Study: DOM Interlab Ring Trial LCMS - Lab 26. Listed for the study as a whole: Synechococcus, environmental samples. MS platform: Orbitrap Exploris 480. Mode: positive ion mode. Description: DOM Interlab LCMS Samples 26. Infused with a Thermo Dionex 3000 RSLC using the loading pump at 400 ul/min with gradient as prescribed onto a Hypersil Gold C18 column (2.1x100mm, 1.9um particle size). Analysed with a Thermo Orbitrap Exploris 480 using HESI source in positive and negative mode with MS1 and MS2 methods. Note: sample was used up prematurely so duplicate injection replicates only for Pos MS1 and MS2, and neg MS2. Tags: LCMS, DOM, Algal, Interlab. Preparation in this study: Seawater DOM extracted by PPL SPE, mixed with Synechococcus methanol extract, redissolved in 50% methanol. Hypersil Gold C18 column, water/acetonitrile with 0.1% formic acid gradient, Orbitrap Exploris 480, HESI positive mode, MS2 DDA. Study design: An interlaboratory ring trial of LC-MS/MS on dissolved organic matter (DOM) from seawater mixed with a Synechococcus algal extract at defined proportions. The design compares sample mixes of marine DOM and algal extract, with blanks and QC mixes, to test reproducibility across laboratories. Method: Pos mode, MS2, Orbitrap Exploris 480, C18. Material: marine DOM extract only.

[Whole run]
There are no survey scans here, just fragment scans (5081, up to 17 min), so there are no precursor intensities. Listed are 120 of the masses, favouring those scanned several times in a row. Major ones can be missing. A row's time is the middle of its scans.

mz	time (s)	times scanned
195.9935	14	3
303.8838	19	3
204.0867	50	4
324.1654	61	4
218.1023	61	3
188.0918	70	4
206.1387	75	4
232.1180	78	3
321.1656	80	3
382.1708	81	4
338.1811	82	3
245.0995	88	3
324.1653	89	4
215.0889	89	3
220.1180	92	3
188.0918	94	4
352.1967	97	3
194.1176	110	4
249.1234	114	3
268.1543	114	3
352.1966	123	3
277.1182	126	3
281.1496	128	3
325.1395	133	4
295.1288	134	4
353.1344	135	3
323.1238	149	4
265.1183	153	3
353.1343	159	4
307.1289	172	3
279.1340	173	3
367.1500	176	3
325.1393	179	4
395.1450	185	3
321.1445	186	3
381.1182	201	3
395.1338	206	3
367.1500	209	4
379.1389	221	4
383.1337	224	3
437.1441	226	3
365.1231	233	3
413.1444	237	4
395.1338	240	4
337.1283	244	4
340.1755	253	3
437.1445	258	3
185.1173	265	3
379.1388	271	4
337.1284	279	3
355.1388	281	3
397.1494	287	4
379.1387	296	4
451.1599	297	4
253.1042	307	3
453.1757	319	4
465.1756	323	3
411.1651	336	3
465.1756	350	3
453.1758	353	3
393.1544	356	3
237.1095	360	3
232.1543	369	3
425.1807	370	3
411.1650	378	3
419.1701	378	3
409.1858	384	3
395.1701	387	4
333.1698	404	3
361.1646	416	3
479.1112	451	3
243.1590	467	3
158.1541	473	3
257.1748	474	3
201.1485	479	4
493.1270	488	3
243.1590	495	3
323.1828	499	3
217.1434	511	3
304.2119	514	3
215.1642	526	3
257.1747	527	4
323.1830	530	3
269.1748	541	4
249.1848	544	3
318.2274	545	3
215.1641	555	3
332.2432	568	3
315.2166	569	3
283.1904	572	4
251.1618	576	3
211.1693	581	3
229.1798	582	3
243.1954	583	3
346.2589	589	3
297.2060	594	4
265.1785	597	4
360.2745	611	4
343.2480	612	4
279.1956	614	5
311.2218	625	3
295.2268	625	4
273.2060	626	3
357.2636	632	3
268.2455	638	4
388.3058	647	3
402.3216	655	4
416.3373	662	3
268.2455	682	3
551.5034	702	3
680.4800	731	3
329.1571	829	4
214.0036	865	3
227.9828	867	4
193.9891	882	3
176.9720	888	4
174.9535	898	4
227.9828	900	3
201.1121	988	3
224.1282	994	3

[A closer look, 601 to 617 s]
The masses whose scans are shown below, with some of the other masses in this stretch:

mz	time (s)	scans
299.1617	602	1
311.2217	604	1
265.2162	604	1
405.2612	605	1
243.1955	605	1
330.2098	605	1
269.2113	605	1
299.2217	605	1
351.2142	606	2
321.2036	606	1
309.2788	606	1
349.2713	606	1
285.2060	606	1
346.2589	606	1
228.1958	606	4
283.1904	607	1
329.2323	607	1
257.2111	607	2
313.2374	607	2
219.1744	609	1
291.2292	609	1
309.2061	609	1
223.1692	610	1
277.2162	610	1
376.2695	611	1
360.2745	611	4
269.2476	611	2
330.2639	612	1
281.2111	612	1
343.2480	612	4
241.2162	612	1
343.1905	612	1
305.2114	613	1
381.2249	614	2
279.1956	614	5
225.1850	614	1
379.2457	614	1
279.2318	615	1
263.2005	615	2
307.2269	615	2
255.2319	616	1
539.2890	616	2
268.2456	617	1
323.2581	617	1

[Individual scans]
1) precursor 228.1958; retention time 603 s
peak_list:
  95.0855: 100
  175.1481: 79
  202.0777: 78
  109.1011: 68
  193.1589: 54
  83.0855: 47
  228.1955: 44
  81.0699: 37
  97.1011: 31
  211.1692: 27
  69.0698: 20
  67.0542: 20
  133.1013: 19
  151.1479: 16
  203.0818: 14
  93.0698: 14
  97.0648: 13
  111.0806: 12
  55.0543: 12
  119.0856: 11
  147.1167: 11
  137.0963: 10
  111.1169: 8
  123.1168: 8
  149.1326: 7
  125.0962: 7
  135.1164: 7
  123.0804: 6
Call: Composition C13H26NO2+; not identified further. Confidence 1.00.
Assigned peaks:
m/z 55.0543 C4H7+ (C9H19NO2 lost)
m/z 67.0542 C5H7+ (C8H19NO2 lost)
m/z 69.0698 C5H9+ (C8H17NO2 lost)
m/z 81.0699 C6H9+ (C7H17NO2 lost)
m/z 83.0855 C6H11+ (C7H15NO2 lost)
m/z 93.0698 C7H9+
m/z 95.0855 C7H11+ (C6H15NO2 lost)
m/z 97.0648 C6H9O+ (C7H17NO lost)
m/z 97.1011 C7H13+ (C6H13NO2 lost)
m/z 109.1011 C8H13+ (C5H13NO2 lost)
m/z 111.0806 C7H11O+ (C6H15NO lost)
m/z 111.1169 C8H15+ (C5H11NO2 lost)
m/z 119.0856 C9H11+
m/z 123.1168 C9H15+ (C4H11NO2 lost)
m/z 125.0962 C8H13O+ (C5H13NO lost)
m/z 133.1013 C10H13+
m/z 135.1164 C10H15+
m/z 147.1167 C11H15+
m/z 149.1326 C11H17+
m/z 151.1479 C11H19+ (C2H7NO2 lost)
m/z 175.1481 C13H19+ (2 H2O + NH3 lost)
m/z 193.1589 C13H21O+ (H2O + NH3 lost)
m/z 211.1692 C13H23O2+ (NH3 lost)
m/z 228.1955 C13H26NO2+ precursor

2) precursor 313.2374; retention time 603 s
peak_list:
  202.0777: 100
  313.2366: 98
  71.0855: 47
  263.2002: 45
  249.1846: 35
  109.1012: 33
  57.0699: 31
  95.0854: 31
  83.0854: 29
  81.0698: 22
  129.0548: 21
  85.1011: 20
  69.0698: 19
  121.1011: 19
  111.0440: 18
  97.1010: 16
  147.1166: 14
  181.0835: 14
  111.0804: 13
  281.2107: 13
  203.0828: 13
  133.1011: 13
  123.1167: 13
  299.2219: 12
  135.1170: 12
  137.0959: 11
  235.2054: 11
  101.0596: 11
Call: Likely formula C18H32O4 ([M+H]+, ion C18H33O4+). Confidence 0.85.
Assigned peaks:
m/z 57.0699 C4H9+
m/z 69.0698 C5H9+
m/z 71.0855 C5H11+
m/z 81.0698 C6H9+
m/z 83.0854 C6H11+
m/z 85.1011 C6H13+
m/z 95.0854 C7H11+
m/z 97.1010 C7H13+
m/z 101.0596 C5H9O2+
m/z 109.1012 C8H13+
m/z 111.0440 C6H7O2+
m/z 111.0804 C7H11O+
m/z 121.1011 C9H13+ (C9H20O4 lost)
m/z 123.1167 C9H15+ (C9H18O4 lost)
m/z 129.0548 C6H9O3+ (C12H24O lost)
m/z 133.1011 C10H13+
m/z 135.1170 C10H15+ (C8H18O4 lost)
m/z 137.0959 C9H13O+ (C9H20O3 lost)
m/z 147.1166 C11H15+
m/z 235.2054 C16H27O+ (C2H6O3 lost)
m/z 249.1846 C16H25O2+
m/z 263.2002 C17H27O2+
m/z 281.2107 C17H29O3+ (CH4O lost)
m/z 299.2219 C17H31O4+ (CH2 lost)
m/z 313.2366 C18H33O4+ precursor

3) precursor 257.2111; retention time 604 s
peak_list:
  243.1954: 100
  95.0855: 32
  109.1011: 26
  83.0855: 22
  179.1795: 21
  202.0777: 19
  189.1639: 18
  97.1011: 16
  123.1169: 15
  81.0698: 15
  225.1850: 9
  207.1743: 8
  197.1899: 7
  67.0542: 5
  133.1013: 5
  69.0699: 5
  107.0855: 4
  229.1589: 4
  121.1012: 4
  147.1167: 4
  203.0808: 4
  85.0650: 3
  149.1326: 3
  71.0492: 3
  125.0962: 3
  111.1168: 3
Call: Likely formula C15H28O3 ([M+H]+, ion C15H29O3+). Confidence 0.98.
Assigned peaks:
m/z 67.0542 C5H7+ (C10H22O3 lost)
m/z 69.0699 C5H9+ (C10H20O3 lost)
m/z 81.0698 C6H9+ (C9H20O3 lost)
m/z 83.0855 C6H11+ (C9H18O3 lost)
m/z 95.0855 C7H11+ (C8H18O3 lost)
m/z 97.1011 C7H13+ (C8H16O3 lost)
m/z 107.0855 C8H11+
m/z 109.1011 C8H13+ (C7H16O3 lost)
m/z 123.1169 C9H15+ (C6H14O3 lost)
m/z 133.1013 C10H13+
m/z 179.1795 C13H23+ (C2H6O3 lost)
m/z 189.1639 C14H21+
m/z 197.1899 C13H25O+ (C2H4O2 lost)
m/z 207.1743 C14H23O+
m/z 225.1850 C14H25O2+ (CH4O lost)
m/z 243.1954 C14H27O3+ (CH2 lost)
Chance of each structure for C15H28O3 [M+H]+:
methyl 12-oxotetradecanoate, CCC(=O)CCCCCCCCCCC(=O)OC: 15%
something else: 85%

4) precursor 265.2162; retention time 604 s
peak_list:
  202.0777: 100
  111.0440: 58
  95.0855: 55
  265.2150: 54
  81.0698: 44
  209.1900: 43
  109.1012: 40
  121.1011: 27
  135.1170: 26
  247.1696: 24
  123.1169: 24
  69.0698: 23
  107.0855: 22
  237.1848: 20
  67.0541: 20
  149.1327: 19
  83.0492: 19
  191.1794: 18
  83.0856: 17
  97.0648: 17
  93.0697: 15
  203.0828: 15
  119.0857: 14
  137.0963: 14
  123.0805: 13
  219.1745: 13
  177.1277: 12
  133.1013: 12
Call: Composition C17H29O2+; not identified further. Confidence 1.00.
Assigned peaks:
m/z 67.0541 C5H7+ (C12H22O2 lost)
m/z 69.0698 C5H9+ (C12H20O2 lost)
m/z 81.0698 C6H9+ (C11H20O2 lost)
m/z 83.0492 C5H7O+ (C12H22O lost)
m/z 83.0856 C6H11+ (C11H18O2 lost)
m/z 93.0697 C7H9+ (C10H20O2 lost)
m/z 95.0855 C7H11+ (C10H18O2 lost)
m/z 97.0648 C6H9O+ (C11H20O lost)
m/z 107.0855 C8H11+ (C9H18O2 lost)
m/z 109.1012 C8H13+ (C9H16O2 lost)
m/z 111.0440 C6H7O2+ (C11H22 lost)
m/z 119.0857 C9H11+ (C8H18O2 lost)
m/z 121.1011 C9H13+ (C8H16O2 lost)
m/z 123.1169 C9H15+ (C8H14O2 lost)
m/z 133.1013 C10H13+ (C7H16O2 lost)
m/z 135.1170 C10H15+ (C7H14O2 lost)
m/z 137.0963 C9H13O+ (C8H16O lost)
m/z 149.1327 C11H17+ (C6H12O2 lost)
m/z 177.1277 C12H17O+ (C5H12O lost)
m/z 191.1794 C14H23+ (C3H6O2 lost)
m/z 209.1900 C14H25O+ (C3H4O lost)
m/z 219.1745 C15H23O+ (C2H6O lost)
m/z 237.1848 C15H25O2+ (C2H4 lost)
m/z 265.2150 C17H29O2+ precursor

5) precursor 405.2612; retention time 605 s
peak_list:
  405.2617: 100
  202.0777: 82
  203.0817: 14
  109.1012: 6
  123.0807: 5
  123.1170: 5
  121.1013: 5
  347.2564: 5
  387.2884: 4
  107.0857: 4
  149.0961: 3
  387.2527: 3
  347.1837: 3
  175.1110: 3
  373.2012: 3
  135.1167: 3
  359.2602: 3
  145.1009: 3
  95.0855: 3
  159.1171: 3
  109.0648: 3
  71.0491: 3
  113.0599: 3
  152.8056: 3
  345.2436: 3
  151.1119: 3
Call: Formula candidates: C22H38NaO5+, score 0.09. By mass alone: 123.1170 C9H15+, 121.1013 C9H13+, 109.1012 C8H13+.

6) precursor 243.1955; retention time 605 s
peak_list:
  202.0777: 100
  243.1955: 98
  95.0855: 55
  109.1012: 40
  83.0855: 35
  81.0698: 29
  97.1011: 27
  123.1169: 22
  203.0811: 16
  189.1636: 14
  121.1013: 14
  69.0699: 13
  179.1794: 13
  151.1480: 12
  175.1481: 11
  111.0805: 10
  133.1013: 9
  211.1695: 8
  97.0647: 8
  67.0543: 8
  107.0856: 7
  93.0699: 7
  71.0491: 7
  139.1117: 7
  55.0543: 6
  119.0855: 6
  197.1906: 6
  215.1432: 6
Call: Likely formula C14H26O3 ([M+H]+, ion C14H27O3+). Confidence 0.84.
Assigned peaks:
m/z 55.0543 C4H7+ (C10H20O3 lost)
m/z 67.0543 C5H7+ (C9H20O3 lost)
m/z 69.0699 C5H9+ (C9H18O3 lost)
m/z 71.0491 C4H7O+ (C10H20O2 lost)
m/z 81.0698 C6H9+ (C8H18O3 lost)
m/z 83.0855 C6H11+ (C8H16O3 lost)
m/z 93.0699 C7H9+
m/z 95.0855 C7H11+ (C7H16O3 lost)
m/z 97.0647 C6H9O+ (C8H18O2 lost)
m/z 97.1011 C7H13+ (C7H14O3 lost)
m/z 107.0856 C8H11+
m/z 109.1012 C8H13+ (C6H14O3 lost)
m/z 111.0805 C7H11O+ (C7H16O2 lost)
m/z 119.0855 C9H11+
m/z 121.1013 C9H13+
m/z 123.1169 C9H15+ (C5H12O3 lost)
m/z 133.1013 C10H13+
m/z 139.1117 C9H15O+ (C5H12O2 lost)
m/z 151.1480 C11H19+ (C3H8O3 lost)
m/z 175.1481 C13H19+
m/z 179.1794 C13H23+ (CH2O2 + H2O lost)
m/z 189.1636 C14H21+ (3 H2O lost)
m/z 197.1906 C13H25O+ (CH2O2 lost)
m/z 211.1695 C13H23O2+ (CH4O lost)
m/z 243.1955 C14H27O3+ precursor

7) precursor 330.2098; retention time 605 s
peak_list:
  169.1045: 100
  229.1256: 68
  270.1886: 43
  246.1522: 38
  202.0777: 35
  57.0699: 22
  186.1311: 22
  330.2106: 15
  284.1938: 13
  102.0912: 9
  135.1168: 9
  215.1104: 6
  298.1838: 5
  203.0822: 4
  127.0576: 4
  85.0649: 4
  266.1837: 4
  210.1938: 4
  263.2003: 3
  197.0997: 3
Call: Likely formula C17H31NO3S ([M+H]+, ion C17H32NO3S+). Confidence 0.90. Class: Carboxylic acids and derivatives.
Assigned peaks:
m/z 57.0699 C4H9+
m/z 85.0649 C5H9O+
m/z 102.0912 C5H12NO+
m/z 127.0576 C7H11S+
m/z 135.1168 C10H15+ (C7H17NO3S lost)
m/z 169.1045 C10H17S+ (C7H15NO3 lost)
m/z 186.1311 C10H20NS+ (C7H12O3 lost)
m/z 215.1104 C11H19O2S+ (C6H13NO lost)
m/z 229.1256 C12H21O2S+ (C5H11NO lost)
m/z 246.1522 C12H24NO2S+ (C5H8O lost)
m/z 270.1886 C15H28NOS+ (C2H4O2 lost)
m/z 298.1838 C16H28NO2S+ (CH4O lost)
m/z 330.2106 C17H32NO3S+ precursor

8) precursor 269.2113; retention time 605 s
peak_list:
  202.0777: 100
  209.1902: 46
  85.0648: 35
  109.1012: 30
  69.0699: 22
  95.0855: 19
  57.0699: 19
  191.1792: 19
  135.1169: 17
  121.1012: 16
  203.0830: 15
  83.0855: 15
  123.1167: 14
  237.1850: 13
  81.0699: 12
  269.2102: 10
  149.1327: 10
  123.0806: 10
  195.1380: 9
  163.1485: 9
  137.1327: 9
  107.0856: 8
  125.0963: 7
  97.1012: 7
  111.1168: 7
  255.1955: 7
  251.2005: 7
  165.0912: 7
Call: Composition C16H29O3+; not identified further. Confidence 0.98.
Assigned peaks:
m/z 57.0699 C4H9+
m/z 69.0699 C5H9+
m/z 81.0699 C6H9+ (C10H20O3 lost)
m/z 83.0855 C6H11+ (C10H18O3 lost)
m/z 85.0648 C5H9O+ (C11H20O2 lost)
m/z 95.0855 C7H11+ (C9H18O3 lost)
m/z 97.1012 C7H13+ (C9H16O3 lost)
m/z 107.0856 C8H11+ (C8H18O3 lost)
m/z 109.1012 C8H13+ (C8H16O3 lost)
m/z 111.1168 C8H15+ (C8H14O3 lost)
m/z 121.1012 C9H13+ (C7H16O3 lost)
m/z 123.1167 C9H15+ (C7H14O3 lost)
m/z 125.0963 C8H13O+ (C8H16O2 lost)
m/z 135.1169 C10H15+ (C6H14O3 lost)
m/z 137.1327 C10H17+ (C6H12O3 lost)
m/z 149.1327 C11H17+ (C5H12O3 lost)
m/z 163.1485 C12H19+ (C4H10O3 lost)
m/z 191.1792 C14H23+ (C2H6O3 lost)
m/z 195.1380 C12H19O2+ (C4H10O lost)
m/z 209.1902 C14H25O+ (C2H4O2 lost)
m/z 237.1850 C15H25O2+ (CH4O lost)
m/z 251.2005 C16H27O2+ (H2O lost)
m/z 255.1955 C15H27O3+ (CH2 lost)
m/z 269.2102 C16H29O3+ precursor

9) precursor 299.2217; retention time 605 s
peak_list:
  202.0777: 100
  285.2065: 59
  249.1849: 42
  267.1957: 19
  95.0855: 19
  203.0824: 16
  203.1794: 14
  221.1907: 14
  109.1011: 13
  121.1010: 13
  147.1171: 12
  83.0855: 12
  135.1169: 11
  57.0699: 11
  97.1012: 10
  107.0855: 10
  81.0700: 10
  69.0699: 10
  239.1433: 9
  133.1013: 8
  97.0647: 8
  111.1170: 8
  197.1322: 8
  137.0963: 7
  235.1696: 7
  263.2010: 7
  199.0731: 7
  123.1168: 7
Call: Likely formula C17H30O4 ([M+H]+, ion C17H31O4+). Confidence 0.90.
Assigned peaks:
m/z 57.0699 C4H9+
m/z 69.0699 C5H9+
m/z 81.0700 C6H9+
m/z 83.0855 C6H11+
m/z 95.0855 C7H11+
m/z 97.0647 C6H9O+
m/z 97.1012 C7H13+
m/z 107.0855 C8H11+ (C9H20O4 lost)
m/z 109.1011 C8H13+ (C9H18O4 lost)
m/z 111.1170 C8H15+ (C9H16O4 lost)
m/z 121.1010 C9H13+ (C8H18O4 lost)
m/z 123.1168 C9H15+ (C8H16O4 lost)
m/z 133.1013 C10H13+
m/z 135.1169 C10H15+ (C7H16O4 lost)
m/z 137.0963 C9H13O+ (C8H18O3 lost)
m/z 147.1171 C11H15+
m/z 197.1322 C15H17+
m/z 203.1794 C15H23+
m/z 221.1907 C15H25O+ (C2H6O3 lost)
m/z 235.1696 C15H23O2+
m/z 249.1849 C16H25O2+
m/z 263.2010 C17H27O2+ (2 H2O lost)
m/z 267.1957 C16H27O3+ (CH4O lost)
m/z 285.2065 C16H29O4+ (CH2 lost)

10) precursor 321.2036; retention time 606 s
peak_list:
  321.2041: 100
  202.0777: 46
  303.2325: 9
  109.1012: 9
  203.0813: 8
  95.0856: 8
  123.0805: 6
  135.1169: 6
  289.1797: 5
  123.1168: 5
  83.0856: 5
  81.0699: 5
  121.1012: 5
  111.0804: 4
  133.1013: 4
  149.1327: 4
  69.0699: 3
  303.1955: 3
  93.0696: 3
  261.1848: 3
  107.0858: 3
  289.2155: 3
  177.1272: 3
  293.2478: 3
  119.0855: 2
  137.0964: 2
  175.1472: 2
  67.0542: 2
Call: Comes out with scan 9, and the two masses fit one molecule, C17H30O4, as [M+H]+ there and [M+Na]+ here. The ion is then C17H30NaO4+.

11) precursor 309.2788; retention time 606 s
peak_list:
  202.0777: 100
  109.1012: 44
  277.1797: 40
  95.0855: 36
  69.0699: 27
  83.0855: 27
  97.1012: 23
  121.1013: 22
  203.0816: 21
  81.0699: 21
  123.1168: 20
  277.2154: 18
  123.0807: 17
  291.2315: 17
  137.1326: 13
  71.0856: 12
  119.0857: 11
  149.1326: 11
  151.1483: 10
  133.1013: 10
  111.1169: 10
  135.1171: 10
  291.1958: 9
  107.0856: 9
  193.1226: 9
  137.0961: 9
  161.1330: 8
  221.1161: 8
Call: Likely formula C20H36O2 ([M+H]+, ion C20H37O2+). Confidence 0.96.
Assigned peaks:
m/z 69.0699 C5H9+
m/z 71.0856 C5H11+
m/z 81.0699 C6H9+
m/z 83.0855 C6H11+
m/z 95.0855 C7H11+
m/z 97.1012 C7H13+
m/z 107.0856 C8H11+
m/z 109.1012 C8H13+
m/z 111.1169 C8H15+ (C12H22O2 lost)
m/z 119.0857 C9H11+
m/z 121.1013 C9H13+ (C11H24O2 lost)
m/z 123.1168 C9H15+ (C11H22O2 lost)
m/z 133.1013 C10H13+
m/z 135.1171 C10H15+ (C10H22O2 lost)
m/z 137.0961 C9H13O+ (C11H24O lost)
m/z 137.1326 C10H17+ (C10H20O2 lost)
m/z 149.1326 C11H17+ (C9H20O2 lost)
m/z 151.1483 C11H19+ (C9H18O2 lost)
m/z 161.1330 C12H17+

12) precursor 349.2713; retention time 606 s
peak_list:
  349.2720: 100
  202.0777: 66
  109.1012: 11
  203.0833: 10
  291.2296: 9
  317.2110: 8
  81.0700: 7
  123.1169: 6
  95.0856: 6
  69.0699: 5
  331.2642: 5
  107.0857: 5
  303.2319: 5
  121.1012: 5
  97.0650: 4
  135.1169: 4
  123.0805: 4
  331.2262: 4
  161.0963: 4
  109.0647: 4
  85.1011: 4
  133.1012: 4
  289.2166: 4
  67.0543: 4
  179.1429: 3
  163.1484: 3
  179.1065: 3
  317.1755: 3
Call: Tentative composition C20H38NaO3+. The call may need more than this one scan.

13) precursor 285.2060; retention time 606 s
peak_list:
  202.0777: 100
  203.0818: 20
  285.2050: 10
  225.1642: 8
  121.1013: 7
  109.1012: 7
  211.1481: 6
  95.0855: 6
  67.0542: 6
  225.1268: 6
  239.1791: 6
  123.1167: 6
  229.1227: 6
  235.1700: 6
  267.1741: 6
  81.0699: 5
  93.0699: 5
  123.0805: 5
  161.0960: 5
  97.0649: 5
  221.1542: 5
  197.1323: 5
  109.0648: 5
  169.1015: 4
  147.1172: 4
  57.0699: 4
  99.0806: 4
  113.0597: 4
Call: Tentative composition C16H29O4+. Another ion of the same compound would help confirm this.

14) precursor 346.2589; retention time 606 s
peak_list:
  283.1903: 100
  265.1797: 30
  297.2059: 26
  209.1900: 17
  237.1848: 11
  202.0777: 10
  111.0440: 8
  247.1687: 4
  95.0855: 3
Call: Likely formula C18H32O5 ([M+NH4]+, ion C18H36NO5+). Confidence 0.94.
Assigned peaks:
m/z 111.0440 C6H7O2+
m/z 209.1900 C14H25O+ (C4H11NO4 lost)
m/z 237.1848 C15H25O2+
m/z 265.1797 C16H25O3+
m/z 283.1903 C16H27O4+
m/z 297.2059 C17H29O4+

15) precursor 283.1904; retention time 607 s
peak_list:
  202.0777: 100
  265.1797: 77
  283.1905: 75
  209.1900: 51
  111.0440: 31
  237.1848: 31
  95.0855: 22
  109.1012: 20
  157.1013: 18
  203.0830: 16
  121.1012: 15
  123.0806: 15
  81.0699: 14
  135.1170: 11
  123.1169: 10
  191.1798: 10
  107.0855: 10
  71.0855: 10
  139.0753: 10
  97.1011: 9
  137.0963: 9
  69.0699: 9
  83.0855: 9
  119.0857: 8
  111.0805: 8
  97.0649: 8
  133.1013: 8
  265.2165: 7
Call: Likely formula C16H26O4 ([M+H]+, ion C16H27O4+). Confidence 0.85.
Assigned peaks:
m/z 69.0699 C5H9+
m/z 71.0855 C5H11+
m/z 81.0699 C6H9+
m/z 83.0855 C6H11+
m/z 95.0855 C7H11+ (C9H16O4 lost)
m/z 97.0649 C6H9O+ (C10H18O3 lost)
m/z 97.1011 C7H13+ (C9H14O4 lost)
m/z 107.0855 C8H11+ (C8H16O4 lost)
m/z 109.1012 C8H13+ (C8H14O4 lost)
m/z 111.0440 C6H7O2+ (C10H20O2 lost)
m/z 111.0805 C7H11O+ (C9H16O3 lost)
m/z 119.0857 C9H11+ (C7H16O4 lost)
m/z 121.1012 C9H13+ (C7H14O4 lost)
m/z 123.1169 C9H15+ (C7H12O4 lost)
m/z 133.1013 C10H13+ (C6H14O4 lost)
m/z 135.1170 C10H15+ (C6H12O4 lost)
m/z 137.0963 C9H13O+ (C7H14O3 lost)
m/z 139.0753 C8H11O2+ (C8H16O2 lost)
m/z 191.1798 C14H23+ (C2H4O4 lost)
m/z 209.1900 C14H25O+ (C2H2O3 lost)
m/z 237.1848 C15H25O2+ (CH2O2 lost)
m/z 265.1797 C16H25O3+ (H2O lost)
m/z 283.1905 C16H27O4+ precursor

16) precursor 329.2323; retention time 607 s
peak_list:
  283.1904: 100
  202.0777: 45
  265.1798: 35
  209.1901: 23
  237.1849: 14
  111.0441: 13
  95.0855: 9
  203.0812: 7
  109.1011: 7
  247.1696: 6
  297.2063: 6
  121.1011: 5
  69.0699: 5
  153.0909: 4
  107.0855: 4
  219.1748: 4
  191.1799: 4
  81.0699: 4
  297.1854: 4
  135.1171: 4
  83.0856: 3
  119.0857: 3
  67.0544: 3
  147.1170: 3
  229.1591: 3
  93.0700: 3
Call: Comes out with scan 14, and the two masses fit one molecule, C18H32O5, as [M+NH4]+ there and [M+H]+ here. The ion is then C18H33O5+.
Assigned peaks:
m/z 69.0699 C5H9+
m/z 95.0855 C7H11+
m/z 107.0855 C8H11+
m/z 109.1011 C8H13+
m/z 111.0441 C6H7O2+
m/z 121.1011 C9H13+
m/z 153.0909 C9H13O2+ (C9H20O3 lost)
m/z 191.1799 C14H23+ (C4H10O5 lost)
m/z 209.1901 C14H25O+ (C4H8O4 lost)
m/z 219.1748 C15H23O+
m/z 237.1849 C15H25O2+ (C3H8O3 lost)
m/z 247.1696 C16H23O2+
m/z 265.1798 C16H25O3+
m/z 283.1904 C16H27O4+ (C2H6O lost)
m/z 297.2063 C17H29O4+ (CH4O lost)

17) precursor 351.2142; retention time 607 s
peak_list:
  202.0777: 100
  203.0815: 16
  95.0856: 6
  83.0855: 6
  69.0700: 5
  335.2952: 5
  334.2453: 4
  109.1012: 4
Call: Comes out with scan 14, and the two masses fit one molecule, C18H32O5, as [M+NH4]+ there and [M+Na]+ here. So this ion is probably C18H32NaO5+.

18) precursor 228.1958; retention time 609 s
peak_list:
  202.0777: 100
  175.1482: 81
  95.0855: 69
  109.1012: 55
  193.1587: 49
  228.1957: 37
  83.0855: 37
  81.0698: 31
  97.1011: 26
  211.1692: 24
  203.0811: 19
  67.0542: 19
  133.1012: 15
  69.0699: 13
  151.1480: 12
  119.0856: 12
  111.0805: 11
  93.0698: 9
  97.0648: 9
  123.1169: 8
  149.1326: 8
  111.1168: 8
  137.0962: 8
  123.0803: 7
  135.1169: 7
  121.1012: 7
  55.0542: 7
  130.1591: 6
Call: Composition C13H26NO2+; not identified further. Confidence 1.00.
Assigned peaks:
m/z 55.0542 C4H7+ (C9H19NO2 lost)
m/z 67.0542 C5H7+ (C8H19NO2 lost)
m/z 69.0699 C5H9+ (C8H17NO2 lost)
m/z 81.0698 C6H9+ (C7H17NO2 lost)
m/z 83.0855 C6H11+ (C7H15NO2 lost)
m/z 93.0698 C7H9+
m/z 95.0855 C7H11+ (C6H15NO2 lost)
m/z 97.0648 C6H9O+ (C7H17NO lost)
m/z 97.1011 C7H13+ (C6H13NO2 lost)
m/z 109.1012 C8H13+ (C5H13NO2 lost)
m/z 111.0805 C7H11O+ (C6H15NO lost)
m/z 111.1168 C8H15+ (C5H11NO2 lost)
m/z 119.0856 C9H11+
m/z 121.1012 C9H13+
m/z 123.1169 C9H15+ (C4H11NO2 lost)
m/z 130.1591 C8H20N+ (C5H6O2 lost)
m/z 133.1012 C10H13+
m/z 135.1169 C10H15+
m/z 149.1326 C11H17+
m/z 151.1480 C11H19+ (C2H7NO2 lost)
m/z 175.1482 C13H19+ (2 H2O + NH3 lost)
m/z 193.1587 C13H21O+ (H2O + NH3 lost)
m/z 211.1692 C13H23O2+ (NH3 lost)
m/z 228.1957 C13H26NO2+ precursor

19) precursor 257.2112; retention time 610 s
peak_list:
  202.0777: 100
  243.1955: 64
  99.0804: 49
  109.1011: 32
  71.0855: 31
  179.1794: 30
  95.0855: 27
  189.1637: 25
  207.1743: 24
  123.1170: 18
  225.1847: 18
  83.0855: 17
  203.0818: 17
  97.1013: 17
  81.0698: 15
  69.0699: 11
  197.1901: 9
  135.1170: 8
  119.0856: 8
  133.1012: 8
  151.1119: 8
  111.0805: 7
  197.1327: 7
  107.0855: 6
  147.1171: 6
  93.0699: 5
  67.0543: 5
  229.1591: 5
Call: Likely formula C15H28O3 ([M+H]+, ion C15H29O3+). Confidence 0.94.
Assigned peaks:
m/z 67.0543 C5H7+ (C10H22O3 lost)
m/z 69.0699 C5H9+ (C10H20O3 lost)
m/z 71.0855 C5H11+ (C10H18O3 lost)
m/z 81.0698 C6H9+ (C9H20O3 lost)
m/z 83.0855 C6H11+ (C9H18O3 lost)
m/z 93.0699 C7H9+
m/z 95.0855 C7H11+ (C8H18O3 lost)
m/z 97.1013 C7H13+ (C8H16O3 lost)
m/z 99.0804 C6H11O+ (C9H18O2 lost)
m/z 107.0855 C8H11+
m/z 109.1011 C8H13+ (C7H16O3 lost)
m/z 111.0805 C7H11O+ (C8H18O2 lost)
m/z 119.0856 C9H11+
m/z 123.1170 C9H15+ (C6H14O3 lost)
m/z 133.1012 C10H13+
m/z 135.1170 C10H15+
m/z 179.1794 C13H23+ (C2H6O3 lost)
m/z 189.1637 C14H21+
m/z 197.1901 C13H25O+ (C2H4O2 lost)
m/z 207.1743 C14H23O+
m/z 225.1847 C14H25O2+ (CH4O lost)
m/z 243.1955 C14H27O3+ (CH2 lost)

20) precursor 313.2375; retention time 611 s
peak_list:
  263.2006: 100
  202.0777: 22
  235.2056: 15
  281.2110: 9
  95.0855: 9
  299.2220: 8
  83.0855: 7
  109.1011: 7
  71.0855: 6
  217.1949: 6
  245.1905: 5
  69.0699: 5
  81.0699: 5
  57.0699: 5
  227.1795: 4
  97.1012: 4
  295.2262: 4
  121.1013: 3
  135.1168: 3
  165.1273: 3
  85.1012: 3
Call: Likely formula C18H32O4 ([M+H]+, ion C18H33O4+). Confidence 0.84.
Assigned peaks:
m/z 57.0699 C4H9+
m/z 69.0699 C5H9+
m/z 71.0855 C5H11+
m/z 81.0699 C6H9+
m/z 83.0855 C6H11+
m/z 95.0855 C7H11+
m/z 109.1011 C8H13+
m/z 217.1949 C16H25+
m/z 235.2056 C16H27O+ (C2H6O3 lost)
m/z 245.1905 C17H25O+
m/z 263.2006 C17H27O2+
m/z 281.2110 C17H29O3+ (CH4O lost)
m/z 299.2220 C17H31O4+ (CH2 lost)

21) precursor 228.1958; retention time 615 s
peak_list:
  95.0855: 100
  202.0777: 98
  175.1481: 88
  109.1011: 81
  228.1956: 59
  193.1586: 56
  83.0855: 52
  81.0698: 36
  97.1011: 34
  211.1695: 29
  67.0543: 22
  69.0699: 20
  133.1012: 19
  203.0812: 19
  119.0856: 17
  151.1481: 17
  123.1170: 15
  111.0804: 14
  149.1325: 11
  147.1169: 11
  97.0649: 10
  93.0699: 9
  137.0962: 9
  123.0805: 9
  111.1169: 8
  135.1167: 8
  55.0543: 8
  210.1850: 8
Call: Composition C13H26NO2+; not identified further. Confidence 1.00.
Assigned peaks:
m/z 55.0543 C4H7+ (C9H19NO2 lost)
m/z 67.0543 C5H7+ (C8H19NO2 lost)
m/z 69.0699 C5H9+ (C8H17NO2 lost)
m/z 81.0698 C6H9+ (C7H17NO2 lost)
m/z 83.0855 C6H11+ (C7H15NO2 lost)
m/z 93.0699 C7H9+
m/z 95.0855 C7H11+ (C6H15NO2 lost)
m/z 97.0649 C6H9O+ (C7H17NO lost)
m/z 97.1011 C7H13+ (C6H13NO2 lost)
m/z 109.1011 C8H13+ (C5H13NO2 lost)
m/z 111.0804 C7H11O+ (C6H15NO lost)
m/z 111.1169 C8H15+ (C5H11NO2 lost)
m/z 119.0856 C9H11+
m/z 123.1170 C9H15+ (C4H11NO2 lost)
m/z 133.1012 C10H13+
m/z 135.1167 C10H15+
m/z 147.1169 C11H15+
m/z 149.1325 C11H17+
m/z 151.1481 C11H19+ (C2H7NO2 lost)
m/z 175.1481 C13H19+ (2 H2O + NH3 lost)
m/z 193.1586 C13H21O+ (H2O + NH3 lost)
m/z 210.1850 C13H24NO+ (H2O lost)
m/z 211.1695 C13H23O2+ (NH3 lost)
m/z 228.1956 C13H26NO2+ precursor

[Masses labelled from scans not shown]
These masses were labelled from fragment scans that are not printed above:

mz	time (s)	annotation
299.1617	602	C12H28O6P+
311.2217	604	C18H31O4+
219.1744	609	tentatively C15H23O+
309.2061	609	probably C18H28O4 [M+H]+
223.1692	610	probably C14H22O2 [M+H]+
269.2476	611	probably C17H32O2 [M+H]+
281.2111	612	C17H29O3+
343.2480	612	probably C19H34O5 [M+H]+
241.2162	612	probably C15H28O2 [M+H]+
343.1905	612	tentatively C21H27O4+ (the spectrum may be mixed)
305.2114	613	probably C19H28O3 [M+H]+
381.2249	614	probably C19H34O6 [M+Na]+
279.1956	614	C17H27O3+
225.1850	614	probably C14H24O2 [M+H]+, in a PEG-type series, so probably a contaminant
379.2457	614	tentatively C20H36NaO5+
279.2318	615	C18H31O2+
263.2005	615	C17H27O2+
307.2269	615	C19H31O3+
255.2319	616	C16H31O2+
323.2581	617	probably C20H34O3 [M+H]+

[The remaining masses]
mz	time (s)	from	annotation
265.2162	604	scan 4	C17H29O2+
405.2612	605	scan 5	unknown
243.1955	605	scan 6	probably C14H26O3 [M+H]+
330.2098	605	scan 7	probably C17H31NO3S [M+H]+
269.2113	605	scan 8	C16H29O3+, in a PEG-type series, so probably a contaminant
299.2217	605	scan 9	probably C17H30O4 [M+H]+
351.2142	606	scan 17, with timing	probably [M+Na]+ of the molecule that gives 329.2323 (C18H32O5)
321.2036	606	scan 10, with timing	probably [M+Na]+ of the molecule that gives 299.2217 (C17H30O4)
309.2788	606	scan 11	probably C20H36O2 [M+H]+
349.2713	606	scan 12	tentatively C20H38NaO3+
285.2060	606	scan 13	tentatively C16H29O4+
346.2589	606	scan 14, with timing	probably [M+NH4]+ of the molecule that gives 329.2323 (C18H32O5)
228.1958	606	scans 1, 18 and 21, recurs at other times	C13H26NO2+ (perhaps background, or a peak's tail)
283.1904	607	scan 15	probably C16H26O4 [M+H]+
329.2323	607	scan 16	probably C18H32O5 [M+H]+
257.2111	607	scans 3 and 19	probably C15H28O3 [M+H]+
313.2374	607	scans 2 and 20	probably C18H32O4 [M+H]+, in a PEG-type series, so probably a contaminant
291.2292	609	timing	probably [M+Na]+ of the molecule that gives 269.2476 (C17H32O2)
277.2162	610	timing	probably [M+H-2H2O]+ of the molecule that gives 313.2374 (C18H32O4), in a PEG-type series, so probably a contaminant
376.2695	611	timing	probably [M+NH4]+ of the molecule that gives 381.2249 (C19H34O6)
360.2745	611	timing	probably [M+NH4]+ of the molecule that gives 343.2480 (C19H34O5)
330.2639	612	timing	probably [M+NH4]+ of the molecule that gives 313.2374 (C18H32O4), in a PEG-type series, so probably a contaminant
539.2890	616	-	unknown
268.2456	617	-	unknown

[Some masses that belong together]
- At 605 s, 2 masses probably come from one molecule, C17H30O4: 299.2217 [M+H]+ and 321.2036 [M+Na]+.
- At 607 s, 3 masses probably come from one molecule, C18H32O5: 329.2323 [M+H]+, 351.2142 [M+Na]+ and 346.2589 [M+NH4]+.
- At 607 s, 3 masses probably come from one molecule, C18H32O4, in a PEG-type series, so probably a contaminant: 313.2374 [M+H]+, 330.2639 [M+NH4]+ and 277.2162 [M+H-2H2O]+.
- At 611 s, 2 masses probably come from one molecule, C17H32O2: 269.2476 [M+H]+ and 291.2292 [M+Na]+.
- At 612 s, 2 masses probably come from one molecule, C19H34O5: 343.2480 [M+H]+ and 360.2745 [M+NH4]+.
- At 614 s, 2 masses probably come from one molecule, C19H34O6: 381.2249 [M+Na]+ and 376.2695 [M+NH4]+.